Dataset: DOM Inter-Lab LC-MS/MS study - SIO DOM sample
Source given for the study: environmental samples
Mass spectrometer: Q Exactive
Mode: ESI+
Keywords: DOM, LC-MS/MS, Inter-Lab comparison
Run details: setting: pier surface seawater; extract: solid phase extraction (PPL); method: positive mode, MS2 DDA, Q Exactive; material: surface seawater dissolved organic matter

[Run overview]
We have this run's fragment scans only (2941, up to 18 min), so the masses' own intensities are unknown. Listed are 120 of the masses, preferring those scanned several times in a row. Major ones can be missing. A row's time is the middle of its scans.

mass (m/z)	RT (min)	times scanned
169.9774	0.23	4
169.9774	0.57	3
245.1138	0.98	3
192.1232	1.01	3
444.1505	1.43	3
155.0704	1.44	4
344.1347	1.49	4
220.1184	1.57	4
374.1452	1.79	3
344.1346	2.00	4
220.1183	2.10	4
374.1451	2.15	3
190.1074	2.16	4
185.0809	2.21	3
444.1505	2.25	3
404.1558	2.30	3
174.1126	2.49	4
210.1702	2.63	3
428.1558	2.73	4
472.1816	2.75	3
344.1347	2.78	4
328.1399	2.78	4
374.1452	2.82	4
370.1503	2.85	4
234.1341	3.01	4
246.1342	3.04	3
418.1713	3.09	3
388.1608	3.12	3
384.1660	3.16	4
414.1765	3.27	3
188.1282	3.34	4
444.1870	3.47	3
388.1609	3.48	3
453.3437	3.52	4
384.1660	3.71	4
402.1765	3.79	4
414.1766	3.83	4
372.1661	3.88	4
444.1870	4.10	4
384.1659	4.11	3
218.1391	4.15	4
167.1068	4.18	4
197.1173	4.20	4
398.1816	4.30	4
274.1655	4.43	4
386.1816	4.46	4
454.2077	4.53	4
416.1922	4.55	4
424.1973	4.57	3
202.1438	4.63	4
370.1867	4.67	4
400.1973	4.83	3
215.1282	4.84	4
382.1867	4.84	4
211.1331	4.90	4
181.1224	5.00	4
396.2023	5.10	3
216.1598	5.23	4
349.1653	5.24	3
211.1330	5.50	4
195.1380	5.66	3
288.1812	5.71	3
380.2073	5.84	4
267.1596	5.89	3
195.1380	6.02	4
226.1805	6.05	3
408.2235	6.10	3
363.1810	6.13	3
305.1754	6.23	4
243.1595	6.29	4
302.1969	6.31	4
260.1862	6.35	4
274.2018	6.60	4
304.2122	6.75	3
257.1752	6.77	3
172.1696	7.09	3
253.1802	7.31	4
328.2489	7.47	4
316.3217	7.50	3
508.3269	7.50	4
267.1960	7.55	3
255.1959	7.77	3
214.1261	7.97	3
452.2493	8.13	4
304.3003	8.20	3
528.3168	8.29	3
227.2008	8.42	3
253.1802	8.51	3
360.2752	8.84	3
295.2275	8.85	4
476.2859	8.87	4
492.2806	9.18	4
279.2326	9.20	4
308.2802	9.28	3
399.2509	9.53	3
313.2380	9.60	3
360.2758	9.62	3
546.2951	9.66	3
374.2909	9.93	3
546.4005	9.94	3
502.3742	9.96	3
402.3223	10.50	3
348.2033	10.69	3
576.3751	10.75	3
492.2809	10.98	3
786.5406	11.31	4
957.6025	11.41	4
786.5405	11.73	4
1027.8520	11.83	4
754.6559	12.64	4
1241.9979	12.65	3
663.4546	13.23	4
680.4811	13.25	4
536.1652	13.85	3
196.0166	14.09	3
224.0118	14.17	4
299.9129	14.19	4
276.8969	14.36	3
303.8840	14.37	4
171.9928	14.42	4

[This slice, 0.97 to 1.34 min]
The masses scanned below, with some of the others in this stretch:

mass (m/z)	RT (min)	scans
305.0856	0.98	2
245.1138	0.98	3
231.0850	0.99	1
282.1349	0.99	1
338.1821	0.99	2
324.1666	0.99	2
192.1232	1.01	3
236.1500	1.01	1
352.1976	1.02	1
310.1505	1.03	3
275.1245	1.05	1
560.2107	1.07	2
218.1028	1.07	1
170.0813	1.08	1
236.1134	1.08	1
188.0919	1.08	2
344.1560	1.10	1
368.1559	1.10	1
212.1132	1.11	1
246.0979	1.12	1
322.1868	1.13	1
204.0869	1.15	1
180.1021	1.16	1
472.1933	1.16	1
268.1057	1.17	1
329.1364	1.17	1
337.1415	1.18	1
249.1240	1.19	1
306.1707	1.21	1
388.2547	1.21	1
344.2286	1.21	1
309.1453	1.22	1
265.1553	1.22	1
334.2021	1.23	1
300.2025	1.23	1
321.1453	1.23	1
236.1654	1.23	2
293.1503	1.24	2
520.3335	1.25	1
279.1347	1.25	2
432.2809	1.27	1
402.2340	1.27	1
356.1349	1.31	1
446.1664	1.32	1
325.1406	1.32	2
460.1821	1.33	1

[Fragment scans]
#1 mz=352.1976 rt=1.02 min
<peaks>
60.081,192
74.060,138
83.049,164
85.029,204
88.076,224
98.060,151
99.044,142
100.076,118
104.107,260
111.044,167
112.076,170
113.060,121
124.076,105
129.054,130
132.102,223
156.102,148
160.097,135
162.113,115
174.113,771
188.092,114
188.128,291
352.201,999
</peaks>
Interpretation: Ranked ion formulas (unconfirmed): C15H30NO8+ 0.85. Under C15H30NO8+: assigned ions: 188.128 C9H18NO3+, 188.092 C8H14NO4+, 174.113 C8H16NO3+, 162.113 C7H16NO3+, 160.097 C7H14NO3+, 156.102 C8H14NO2+, 129.054 C6H9O3+, 113.060 C6H9O2+, 111.044 C6H7O2+, 99.044 C5H7O2+, 85.029 C4H5O2+, 83.049 C5H7O+.

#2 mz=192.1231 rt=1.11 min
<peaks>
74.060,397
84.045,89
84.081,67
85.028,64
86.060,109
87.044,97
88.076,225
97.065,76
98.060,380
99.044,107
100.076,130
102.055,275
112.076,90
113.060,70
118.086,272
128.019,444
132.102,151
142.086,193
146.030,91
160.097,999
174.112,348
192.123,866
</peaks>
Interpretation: Ion C8H18NO4+, likely [M+H]+ of C8H17NO4; structure open.
Fragment ions:
74.060: C3H8NO+ (C5H10O3 lost)
84.045: C4H6NO+
84.081: C5H10N+ (C3H8O4 lost)
85.028: C4H5O2+
86.060: C4H8NO+ (C4H10O3 lost)
87.044: C4H7O2+ (C4H11NO2 lost)
88.076: C4H10NO+ (C4H8O3 lost)
97.065: C6H9O+
98.060: C5H8NO+
99.044: C5H7O2+
100.076: C5H10NO+ (C3H8O3 lost)
102.055: C4H8NO2+ (C4H10O2 lost)
112.076: C6H10NO+
113.060: C6H9O2+
118.086: C5H12NO2+ (C3H6O2 lost)
132.102: C6H14NO2+ (C2H4O2 lost)
142.086: C7H12NO2+
160.097: C7H14NO3+ (CH4O lost)
174.112: C8H16NO3+ (H2O lost)
192.123: C8H18NO4+ precursor

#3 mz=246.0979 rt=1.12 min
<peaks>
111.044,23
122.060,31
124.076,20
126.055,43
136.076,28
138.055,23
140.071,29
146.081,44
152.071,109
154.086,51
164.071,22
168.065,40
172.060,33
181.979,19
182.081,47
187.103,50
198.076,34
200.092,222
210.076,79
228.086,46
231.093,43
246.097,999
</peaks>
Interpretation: Tentatively Mycosporine glycine, COC1=C(NCC(=O)O)CC(O)(CO)CC1=O (C10H15NO6, [M+H]+). Likely class: Carboxylic acids and derivatives.
Ranked candidates for C10H15NO6 [M+H]+:
Mycosporine glycine, COC1=C(NCC(=O)O)CC(O)(CO)CC1=O 0.52
none of these 0.48
Fragment ions:
111.044: C6H7O2+ (C4H9NO4 lost)
122.060: C7H8NO+ (C3H8O5 lost)
124.076: C7H10NO+ (C3H6O5 lost)
126.055: C6H8NO2+ (C4H8O4 lost)
136.076: C8H10NO+ (C2H6O5 lost)
138.055: C7H8NO2+ (C3H8O4 lost)
140.071: C7H10NO2+ (C3H6O4 lost)
146.081: C6H12NO3+ (C4H4O3 lost)
152.071: C8H10NO2+ (C2H6O4 lost)
154.086: C8H12NO2+ (C2H4O4 lost)
164.071: C9H10NO2+
168.065: C8H10NO3+ (C2H6O3 lost)
172.060: C7H10NO4+ (C3H6O2 lost)
182.081: C9H12NO3+ (CH2O2 + H2O lost)
198.076: C9H12NO4+ (CH4O2 lost)
200.092: C9H14NO4+ (CH2O2 lost)
210.076: C10H12NO4+ (2 H2O lost)
228.086: C10H14NO5+ (H2O lost)
246.097: C10H16NO6+ precursor

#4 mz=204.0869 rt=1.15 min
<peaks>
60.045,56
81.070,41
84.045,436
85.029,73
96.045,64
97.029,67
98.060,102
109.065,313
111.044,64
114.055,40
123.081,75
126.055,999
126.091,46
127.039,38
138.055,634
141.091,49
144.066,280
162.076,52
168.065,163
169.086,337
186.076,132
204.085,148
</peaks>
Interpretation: Likely N-acetylglucosamine, CC(=O)NC1C(O)OC(CO)C(O)C1O or a close isomer (C8H15NO6, [M+H-H2O]+). Likely class: Organooxygen compounds.
Ranked candidates for C8H15NO6 [M+H-H2O]+:
N-acetylglucosamine, CC(=O)NC1C(O)OC(CO)C(O)C1O 0.44
N-Acetyl-D-Mannosamine, CC(=O)NC(C=O)C(O)C(O)C(O)CO 0.05
none of these 0.51
Fragment ions:
60.045: C2H6NO+ (C6H8O4 lost)
81.070: C6H9+ (C2H5NO5 lost)
84.045: C4H6NO+ (C4H8O4 lost)
85.029: C4H5O2+ (C4H9NO3 lost)
96.045: C5H6NO+ (C3H8O4 lost)
97.029: C5H5O2+ (C3H9NO3 lost)
98.060: C5H8NO+ (C3H6O4 lost)
109.065: C7H9O+ (CH5NO4 lost)
111.044: C6H7O2+ (C2H7NO3 lost)
114.055: C5H8NO2+ (C3H6O3 lost)
126.055: C6H8NO2+ (C2H6O3 lost)
126.091: C7H12NO+ (CH2O4 lost)
138.055: C7H8NO2+
144.066: C6H10NO3+ (C2H4O2 lost)
162.076: C6H12NO4+ (C2H2O lost)
168.065: C8H10NO3+ (2 H2O lost)
186.076: C8H12NO4+ (H2O lost)
204.085: C8H14NO5+ precursor

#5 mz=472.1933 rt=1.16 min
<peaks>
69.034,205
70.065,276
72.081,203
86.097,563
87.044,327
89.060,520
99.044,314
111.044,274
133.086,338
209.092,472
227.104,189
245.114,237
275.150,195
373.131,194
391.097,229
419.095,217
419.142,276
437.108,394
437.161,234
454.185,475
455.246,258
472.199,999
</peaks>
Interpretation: By mass alone: 133.086 C6H13O3+, 111.044 C6H7O2+, 99.044 C5H7O2+, 89.060 C4H9O2+, 87.044 C4H7O2+, 86.097 C5H12N+, 72.081 C4H10N+, 70.065 C4H8N+, 69.034 C4H5O+.

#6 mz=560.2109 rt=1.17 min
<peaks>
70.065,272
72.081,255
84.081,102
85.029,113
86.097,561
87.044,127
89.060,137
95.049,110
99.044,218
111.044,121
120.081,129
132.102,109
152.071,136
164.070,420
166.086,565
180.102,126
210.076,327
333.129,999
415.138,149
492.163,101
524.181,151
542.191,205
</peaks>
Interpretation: By mass alone: 152.071 C8H10NO2+, 120.081 C8H10N+, 111.044 C6H7O2+, 99.044 C5H7O2+, 95.049 C6H7O+, 89.060 C4H9O2+, 87.044 C4H7O2+, 86.097 C5H12N+, 85.029 C4H5O2+, 84.081 C5H10N+, 72.081 C4H10N+, 70.065 C4H8N+.

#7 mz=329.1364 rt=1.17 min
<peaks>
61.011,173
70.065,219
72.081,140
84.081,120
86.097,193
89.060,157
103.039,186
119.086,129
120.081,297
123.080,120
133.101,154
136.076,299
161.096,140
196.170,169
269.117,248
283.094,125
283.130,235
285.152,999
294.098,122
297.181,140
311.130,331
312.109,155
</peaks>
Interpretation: Precursor loses NH3 to 312.109, H2O + NH3 to 294.098, CH2O2 to 283.130, C2H6O to 283.094. By mass alone: 136.076 C8H10NO+, 133.101 C10H13+, 120.081 C8H10N+, 119.086 C9H11+, 103.039 C4H7O3+, 89.060 C4H9O2+, 86.097 C5H12N+, 84.081 C5H10N+, 72.081 C4H10N+, 70.065 C4H8N+.

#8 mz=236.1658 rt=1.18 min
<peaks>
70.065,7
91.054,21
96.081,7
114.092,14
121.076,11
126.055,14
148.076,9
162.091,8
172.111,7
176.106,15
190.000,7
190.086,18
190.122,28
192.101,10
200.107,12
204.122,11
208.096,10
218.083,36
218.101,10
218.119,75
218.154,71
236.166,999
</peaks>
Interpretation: The ion is C14H22NO2+.
Fragment ions:
70.065: C4H8N+ (C10H14O2 lost)
91.054: C7H7+ (C7H15NO2 lost)
96.081: C6H10N+ (C8H12O2 lost)
114.092: C6H12NO+ (C8H10O lost)
126.055: C6H8NO2+ (C8H14 lost)
148.076: C9H10NO+ (C5H12O lost)
162.091: C10H12NO+ (C4H10O lost)
172.111: C12H14N+
176.106: C11H14NO+ (C3H8O lost)
190.122: C12H16NO+ (C2H6O lost)
192.101: C11H14NO2+ (C3H8 lost)
218.154: C14H20NO+ (H2O lost)
236.166: C14H22NO2+ precursor

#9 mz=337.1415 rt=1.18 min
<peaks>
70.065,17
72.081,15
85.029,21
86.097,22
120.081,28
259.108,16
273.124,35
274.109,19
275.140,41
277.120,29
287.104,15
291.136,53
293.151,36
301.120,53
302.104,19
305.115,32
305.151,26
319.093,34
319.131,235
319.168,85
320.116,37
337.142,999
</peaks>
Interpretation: Precursor loses NH3 to 320.116, H2O to 319.131, 2 H2O to 301.120, CH2O2 to 291.136. By mass alone: 120.081 C8H10N+, 86.097 C5H12N+, 85.029 C4H5O2+, 72.081 C4H10N+, 70.065 C4H8N+.

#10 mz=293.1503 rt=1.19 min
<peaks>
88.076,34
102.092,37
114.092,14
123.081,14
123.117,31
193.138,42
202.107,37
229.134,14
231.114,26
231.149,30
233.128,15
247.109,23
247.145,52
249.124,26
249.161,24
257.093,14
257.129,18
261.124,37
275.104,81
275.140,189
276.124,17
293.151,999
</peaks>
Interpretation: The ion is C15H21N2O4+.
Fragment ions:
88.076: C4H10NO+
102.092: C5H12NO+ (C10H9NO3 lost)
114.092: C6H12NO+ (C9H9NO3 lost)
123.117: C9H15+ (C6H6N2O4 lost)
202.107: C9H16NO4+ (C6H5N lost)
229.134: C14H17N2O+ (CH2O2 + H2O lost)
231.114: C13H15N2O2+ (C2H6O2 lost)
231.149: C14H19N2O+ (CH2O3 lost)
233.128: C13H17N2O2+ (C2H4O2 lost)
247.109: C13H15N2O3+ (C2H6O lost)
247.145: C14H19N2O2+ (CH2O2 lost)
249.124: C13H17N2O3+ (C2H4O lost)
249.161: C14H21N2O2+ (CO2 lost)
257.129: C15H17N2O2+ (2 H2O lost)
261.124: C14H17N2O3+ (CH4O lost)
275.140: C15H19N2O3+ (H2O lost)
276.124: C15H18NO4+ (NH3 lost)
293.151: C15H21N2O4+ precursor

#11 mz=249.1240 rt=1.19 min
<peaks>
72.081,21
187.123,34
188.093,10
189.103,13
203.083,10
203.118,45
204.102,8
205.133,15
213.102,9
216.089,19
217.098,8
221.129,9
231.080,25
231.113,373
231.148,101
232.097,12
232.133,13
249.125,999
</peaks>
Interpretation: The ion is C13H17N2O3+.
Fragment ions:
72.081: C4H10N+ (C9H7NO3 lost)
187.123: C12H15N2+ (CH2O3 lost)
203.118: C12H15N2O+ (CH2O2 lost)
231.113: C13H15N2O2+ (H2O lost)
249.125: C13H17N2O3+ precursor

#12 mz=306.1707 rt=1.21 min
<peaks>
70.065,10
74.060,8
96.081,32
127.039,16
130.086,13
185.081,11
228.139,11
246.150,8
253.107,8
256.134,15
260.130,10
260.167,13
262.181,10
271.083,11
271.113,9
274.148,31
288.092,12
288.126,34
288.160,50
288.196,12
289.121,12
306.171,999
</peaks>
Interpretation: The ion is C17H24NO4+.
Ranked candidates for C17H23NO4 [M+H]+:
COC1CC=C2CCN3CCCC4(O)COC(=O)C=C4C23C1 0.09
COC1CC=C2CCN3CCCC4(CO)OC(=O)C=C4C23C1 0.07
none of these 0.84
Fragment ions:
70.065: C4H8N+
74.060: C3H8NO+
96.081: C6H10N+
127.039: C6H7O3+ (C11H17NO lost)
130.086: C6H12NO2+ (C11H12O2 lost)
185.081: C9H13O4+ (C8H11N lost)
228.139: C15H18NO+ (C2H6O3 lost)
256.134: C16H18NO2+
262.181: C16H24NO2+ (CO2 lost)
288.160: C17H22NO3+ (H2O lost)
306.171: C17H24NO4+ precursor

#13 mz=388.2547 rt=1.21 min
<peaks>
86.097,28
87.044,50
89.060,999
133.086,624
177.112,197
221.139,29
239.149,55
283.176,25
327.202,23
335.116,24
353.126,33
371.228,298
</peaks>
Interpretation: Octaethylene glycol, OCCOCCOCCOCCOCCOCCOCCOCCO or a close isomer (C16H34O9, [M+NH4]+). Likely class: Organooxygen compounds.
Ranked candidates for C16H34O9 [M+NH4]+:
Octaethylene glycol, OCCOCCOCCOCCOCCOCCOCCOCCO 0.50
none of these 0.50
Fragment ions:
87.044: C4H7O2+
89.060: C4H9O2+
133.086: C6H13O3+
177.112: C8H17O4+
239.149: C10H23O6+ (C6H15NO3 lost)
371.228: C16H35O9+ (NH3 lost)

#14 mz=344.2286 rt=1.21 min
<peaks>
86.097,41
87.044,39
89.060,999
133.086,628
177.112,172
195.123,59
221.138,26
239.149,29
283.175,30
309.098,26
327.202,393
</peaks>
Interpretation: heptaethylene glycol, OCCOCCOCCOCCOCCOCCOCCO or a close isomer (C14H30O8, [M+NH4]+). Likely class: Organooxygen compounds.
Ranked candidates for C14H30O8 [M+NH4]+:
heptaethylene glycol, OCCOCCOCCOCCOCCOCCOCCO 0.48
none of these 0.52
Fragment ions:
89.060: C4H9O2+
133.086: C6H13O3+
177.112: C8H17O4+
195.123: C8H19O5+ (C6H15NO3 lost)
327.202: C14H31O8+ (NH3 lost)

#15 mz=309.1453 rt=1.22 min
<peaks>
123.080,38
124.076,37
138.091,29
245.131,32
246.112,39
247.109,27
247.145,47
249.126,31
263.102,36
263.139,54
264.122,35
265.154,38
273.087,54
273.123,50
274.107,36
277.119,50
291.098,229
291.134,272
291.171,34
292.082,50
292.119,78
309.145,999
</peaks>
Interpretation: The ion is C15H21N2O5+.
Fragment ions:
124.076: C7H10NO+ (C8H11NO4 lost)
138.091: C8H12NO+ (C7H9NO4 lost)
246.112: C14H16NO3+ (CH5NO2 lost)
247.145: C14H19N2O2+ (CH2O3 lost)
263.102: C13H15N2O4+ (C2H6O lost)
263.139: C14H19N2O3+ (CH2O2 lost)
264.122: C14H18NO4+ (CH3NO lost)
265.154: C14H21N2O3+ (CO2 lost)
273.123: C15H17N2O3+ (2 H2O lost)
274.107: C15H16NO4+ (H2O + NH3 lost)
277.119: C14H17N2O4+ (CH4O lost)
291.134: C15H19N2O4+ (H2O lost)
292.119: C15H18NO5+ (NH3 lost)
309.145: C15H21N2O5+ precursor

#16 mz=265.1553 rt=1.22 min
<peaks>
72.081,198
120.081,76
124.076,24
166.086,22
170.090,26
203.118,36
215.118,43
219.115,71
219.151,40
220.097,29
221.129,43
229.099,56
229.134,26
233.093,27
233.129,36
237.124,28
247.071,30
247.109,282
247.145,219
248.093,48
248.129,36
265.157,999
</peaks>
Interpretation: Precursor loses NH3 to 248.129, H2O to 247.145, CH4O to 233.129, CH2O2 to 219.151. By mass alone: 124.076 C7H10NO+, 120.081 C8H10N+, 72.081 C4H10N+.

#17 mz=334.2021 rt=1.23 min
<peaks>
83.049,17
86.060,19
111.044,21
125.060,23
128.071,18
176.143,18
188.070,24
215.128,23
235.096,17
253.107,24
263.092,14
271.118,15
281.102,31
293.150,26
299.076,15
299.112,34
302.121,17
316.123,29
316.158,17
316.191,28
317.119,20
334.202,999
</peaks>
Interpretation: Ion formula probably C19H28NO4+.
Ranked candidates for C19H27NO4 [M+H]+:
Drotebanol, COc1ccc2c(c1OC)C13CCN(C)C(C2)C1(O)CCC(O)C3 0.10
none of these 0.90
Fragment ions:
83.049: C5H7O+
86.060: C4H8NO+
111.044: C6H7O2+
125.060: C7H9O2+
128.071: C6H10NO2+
176.143: C12H18N+ (C7H10O4 lost)
188.070: C11H10NO2+ (C8H18O2 lost)
215.128: C11H19O4+ (C8H9N lost)
235.096: C13H15O4+ (C6H13N lost)
316.191: C19H26NO3+ (H2O lost)
334.202: C19H28NO4+ precursor

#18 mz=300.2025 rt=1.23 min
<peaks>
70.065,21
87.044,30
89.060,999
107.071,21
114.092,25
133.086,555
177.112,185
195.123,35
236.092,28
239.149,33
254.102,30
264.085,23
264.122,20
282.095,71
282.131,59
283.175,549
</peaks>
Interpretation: [M+NH4]+ of C12H26O7, probably Hexaethylene glycol, OCCOCCOCCOCCOCCOCCO.
Ranked candidates for C12H26O7 [M+NH4]+:
Hexaethylene glycol, OCCOCCOCCOCCOCCOCCO 0.80
none of these 0.20
Fragment ions:
89.060: C4H9O2+
133.086: C6H13O3+
283.175: C12H27O7+ (NH3 lost)

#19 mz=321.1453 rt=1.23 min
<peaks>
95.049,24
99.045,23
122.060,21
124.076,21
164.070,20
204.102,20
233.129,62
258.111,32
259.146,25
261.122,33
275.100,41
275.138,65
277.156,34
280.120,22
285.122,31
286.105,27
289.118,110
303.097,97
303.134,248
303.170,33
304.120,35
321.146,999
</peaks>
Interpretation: The ion is C16H21N2O5+.
Fragment ions:
95.049: C6H7O+
99.045: C5H7O2+
122.060: C7H8NO+ (C9H13NO4 lost)
124.076: C7H10NO+ (C9H11NO4 lost)
164.070: C9H10NO2+ (C7H11NO3 lost)
204.102: C12H14NO2+ (C4H7NO3 lost)
233.129: C13H17N2O2+ (C3H4O3 lost)
275.138: C15H19N2O3+ (CH2O2 lost)
277.156: C15H21N2O3+ (CO2 lost)
289.118: C15H17N2O4+ (CH4O lost)
303.134: C16H19N2O4+ (H2O lost)
321.146: C16H21N2O5+ precursor

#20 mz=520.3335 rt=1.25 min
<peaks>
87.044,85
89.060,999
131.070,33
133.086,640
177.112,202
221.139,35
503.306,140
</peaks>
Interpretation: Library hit: undecaethylene glycol; C22H46O12; [M+NH4]+; C(COCCOCCOCCOCCOCCOCCOCCOCCO)OCCOCCO.
Fragment ions:
87.044: C4H7O2+
89.060: C4H9O2+
131.070: C6H11O3+
133.086: C6H13O3+
177.112: C8H17O4+
221.139: C10H21O5+
503.306: C22H47O12+ (NH3 lost)

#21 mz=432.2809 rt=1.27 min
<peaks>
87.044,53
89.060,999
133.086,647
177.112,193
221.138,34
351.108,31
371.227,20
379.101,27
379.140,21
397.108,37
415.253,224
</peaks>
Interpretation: Nonaethylene glycol, OCCOCCOCCOCCOCCOCCOCCOCCOCCO or a close isomer (C18H38O10, [M+NH4]+). Likely class: Organooxygen compounds.
Ranked candidates for C18H38O10 [M+NH4]+:
Nonaethylene glycol, OCCOCCOCCOCCOCCOCCOCCOCCOCCO 0.44
none of these 0.56
Fragment ions:
87.044: C4H7O2+
89.060: C4H9O2+
133.086: C6H13O3+
177.112: C8H17O4+
415.253: C18H39O10+ (NH3 lost)

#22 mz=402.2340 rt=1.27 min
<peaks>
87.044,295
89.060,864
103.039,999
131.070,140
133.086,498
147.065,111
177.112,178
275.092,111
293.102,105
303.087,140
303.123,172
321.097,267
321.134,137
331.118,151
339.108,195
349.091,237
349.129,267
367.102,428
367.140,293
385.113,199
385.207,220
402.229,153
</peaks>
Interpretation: Precursor loses NH3 to 385.207. By mass alone: 147.065 C6H11O4+, 133.086 C6H13O3+, 131.070 C6H11O3+, 103.039 C4H7O3+, 89.060 C4H9O2+, 87.044 C4H7O2+. Ranked ion formulas (unconfirmed): C16H36NO10+ 0.28.

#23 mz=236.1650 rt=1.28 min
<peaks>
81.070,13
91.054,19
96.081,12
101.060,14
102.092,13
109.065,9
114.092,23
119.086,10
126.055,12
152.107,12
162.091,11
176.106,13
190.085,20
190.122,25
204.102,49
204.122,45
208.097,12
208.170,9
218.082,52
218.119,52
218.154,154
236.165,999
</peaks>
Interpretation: The ion is C14H22NO2+.
Fragment ions:
81.070: C6H9+ (C8H13NO2 lost)
91.054: C7H7+ (C7H15NO2 lost)
96.081: C6H10N+ (C8H12O2 lost)
101.060: C5H9O2+ (C9H13N lost)
102.092: C5H12NO+ (C9H10O lost)
109.065: C7H9O+ (C7H13NO lost)
114.092: C6H12NO+ (C8H10O lost)
119.086: C9H11+ (C5H11NO2 lost)
126.055: C6H8NO2+ (C8H14 lost)
152.107: C9H14NO+ (C5H8O lost)
162.091: C10H12NO+ (C4H10O lost)
190.122: C12H16NO+ (C2H6O lost)
208.170: C13H22NO+ (CO lost)
218.154: C14H20NO+ (H2O lost)
236.165: C14H22NO2+ precursor

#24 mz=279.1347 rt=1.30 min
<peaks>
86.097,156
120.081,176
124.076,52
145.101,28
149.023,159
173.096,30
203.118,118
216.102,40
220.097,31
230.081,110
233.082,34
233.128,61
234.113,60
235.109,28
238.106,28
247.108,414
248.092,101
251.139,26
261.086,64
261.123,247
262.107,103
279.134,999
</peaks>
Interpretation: The ion is C14H19N2O4+.
Fragment ions:
86.097: C5H12N+ (C9H7NO4 lost)
120.081: C8H10N+ (C6H9NO4 lost)
124.076: C7H10NO+ (C7H9NO3 lost)
145.101: C11H13+ (C3H6N2O4 lost)
149.023: C8H5O3+ (C6H14N2O lost)
173.096: C12H13O+ (C2H6N2O3 lost)
203.118: C12H15N2O+ (C2H4O3 lost)
216.102: C13H14NO2+ (CH5NO2 lost)
220.097: C12H14NO3+ (C2H5NO lost)
230.081: C13H12NO3+
233.082: C13H13O4+ (CH6N2 lost)
233.128: C13H17N2O2+ (CH2O2 lost)
234.113: C13H16NO3+ (CH3NO lost)
235.109: C12H15N2O3+ (C2H4O lost)
247.108: C13H15N2O3+ (CH4O lost)
248.092: C13H14NO4+ (CH5N lost)
251.139: C13H19N2O3+ (CO lost)
261.123: C14H17N2O3+ (H2O lost)
262.107: C14H16NO4+ (NH3 lost)
279.134: C14H19N2O4+ precursor

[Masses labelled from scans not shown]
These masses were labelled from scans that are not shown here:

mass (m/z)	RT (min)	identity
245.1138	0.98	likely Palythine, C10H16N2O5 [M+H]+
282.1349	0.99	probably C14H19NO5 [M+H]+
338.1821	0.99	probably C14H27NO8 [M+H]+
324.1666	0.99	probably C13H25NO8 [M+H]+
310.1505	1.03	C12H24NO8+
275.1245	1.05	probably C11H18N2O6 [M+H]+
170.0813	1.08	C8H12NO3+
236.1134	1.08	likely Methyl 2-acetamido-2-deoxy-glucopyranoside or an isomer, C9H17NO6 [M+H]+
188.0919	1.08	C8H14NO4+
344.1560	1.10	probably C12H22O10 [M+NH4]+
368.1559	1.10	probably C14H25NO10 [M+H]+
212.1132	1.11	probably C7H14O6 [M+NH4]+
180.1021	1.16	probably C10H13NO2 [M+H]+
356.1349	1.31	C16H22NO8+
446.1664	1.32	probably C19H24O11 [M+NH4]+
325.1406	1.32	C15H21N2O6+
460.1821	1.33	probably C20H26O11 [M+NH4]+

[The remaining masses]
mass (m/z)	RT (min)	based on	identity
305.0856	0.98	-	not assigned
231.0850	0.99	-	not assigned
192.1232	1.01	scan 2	probably C8H17NO4 [M+H]+
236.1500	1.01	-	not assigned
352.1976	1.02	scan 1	not assigned
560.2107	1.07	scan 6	not assigned
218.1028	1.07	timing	probably [M+H-H2O]+ of the molecule that gives 236.1134 (likely Methyl 2-acetamido-2-deoxy-glucopyranoside or an isomer)
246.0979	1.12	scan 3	tentatively Mycosporine glycine, C10H15NO6 [M+H]+
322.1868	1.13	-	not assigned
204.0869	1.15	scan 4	likely N-acetylglucosamine or an isomer, C8H15NO6 [M+H-H2O]+
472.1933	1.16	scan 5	not assigned
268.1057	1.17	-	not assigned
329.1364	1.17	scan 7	not assigned
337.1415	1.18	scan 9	not assigned
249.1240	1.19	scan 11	C13H17N2O3+
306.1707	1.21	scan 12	C17H24NO4+
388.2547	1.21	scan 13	Octaethylene glycol or an isomer, C16H34O9 [M+NH4]+, usually a lab contaminant
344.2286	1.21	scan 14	heptaethylene glycol or an isomer, C14H30O8 [M+NH4]+, usually a lab contaminant
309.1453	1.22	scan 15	C15H21N2O5+
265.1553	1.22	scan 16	not assigned
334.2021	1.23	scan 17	tentatively C19H28NO4+
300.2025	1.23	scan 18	likely Hexaethylene glycol, C12H26O7 [M+NH4]+, usually a lab contaminant
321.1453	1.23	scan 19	C16H21N2O5+
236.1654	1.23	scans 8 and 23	C14H22NO2+
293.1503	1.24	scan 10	C15H21N2O4+
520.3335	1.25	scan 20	putatively undecaethylene glycol, C22H46O12 [M+NH4]+, usually a lab contaminant
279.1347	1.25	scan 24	C14H19N2O4+
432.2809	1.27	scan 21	Nonaethylene glycol or an isomer, C18H38O10 [M+NH4]+, usually a lab contaminant
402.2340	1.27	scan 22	not assigned

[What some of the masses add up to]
- At 1.08 min, 2 masses probably come from one molecule, likely Methyl 2-acetamido-2-deoxy-glucopyranoside or an isomer (C9H17NO6): 236.1134 [M+H]+ and 218.1028 [M+H-H2O]+.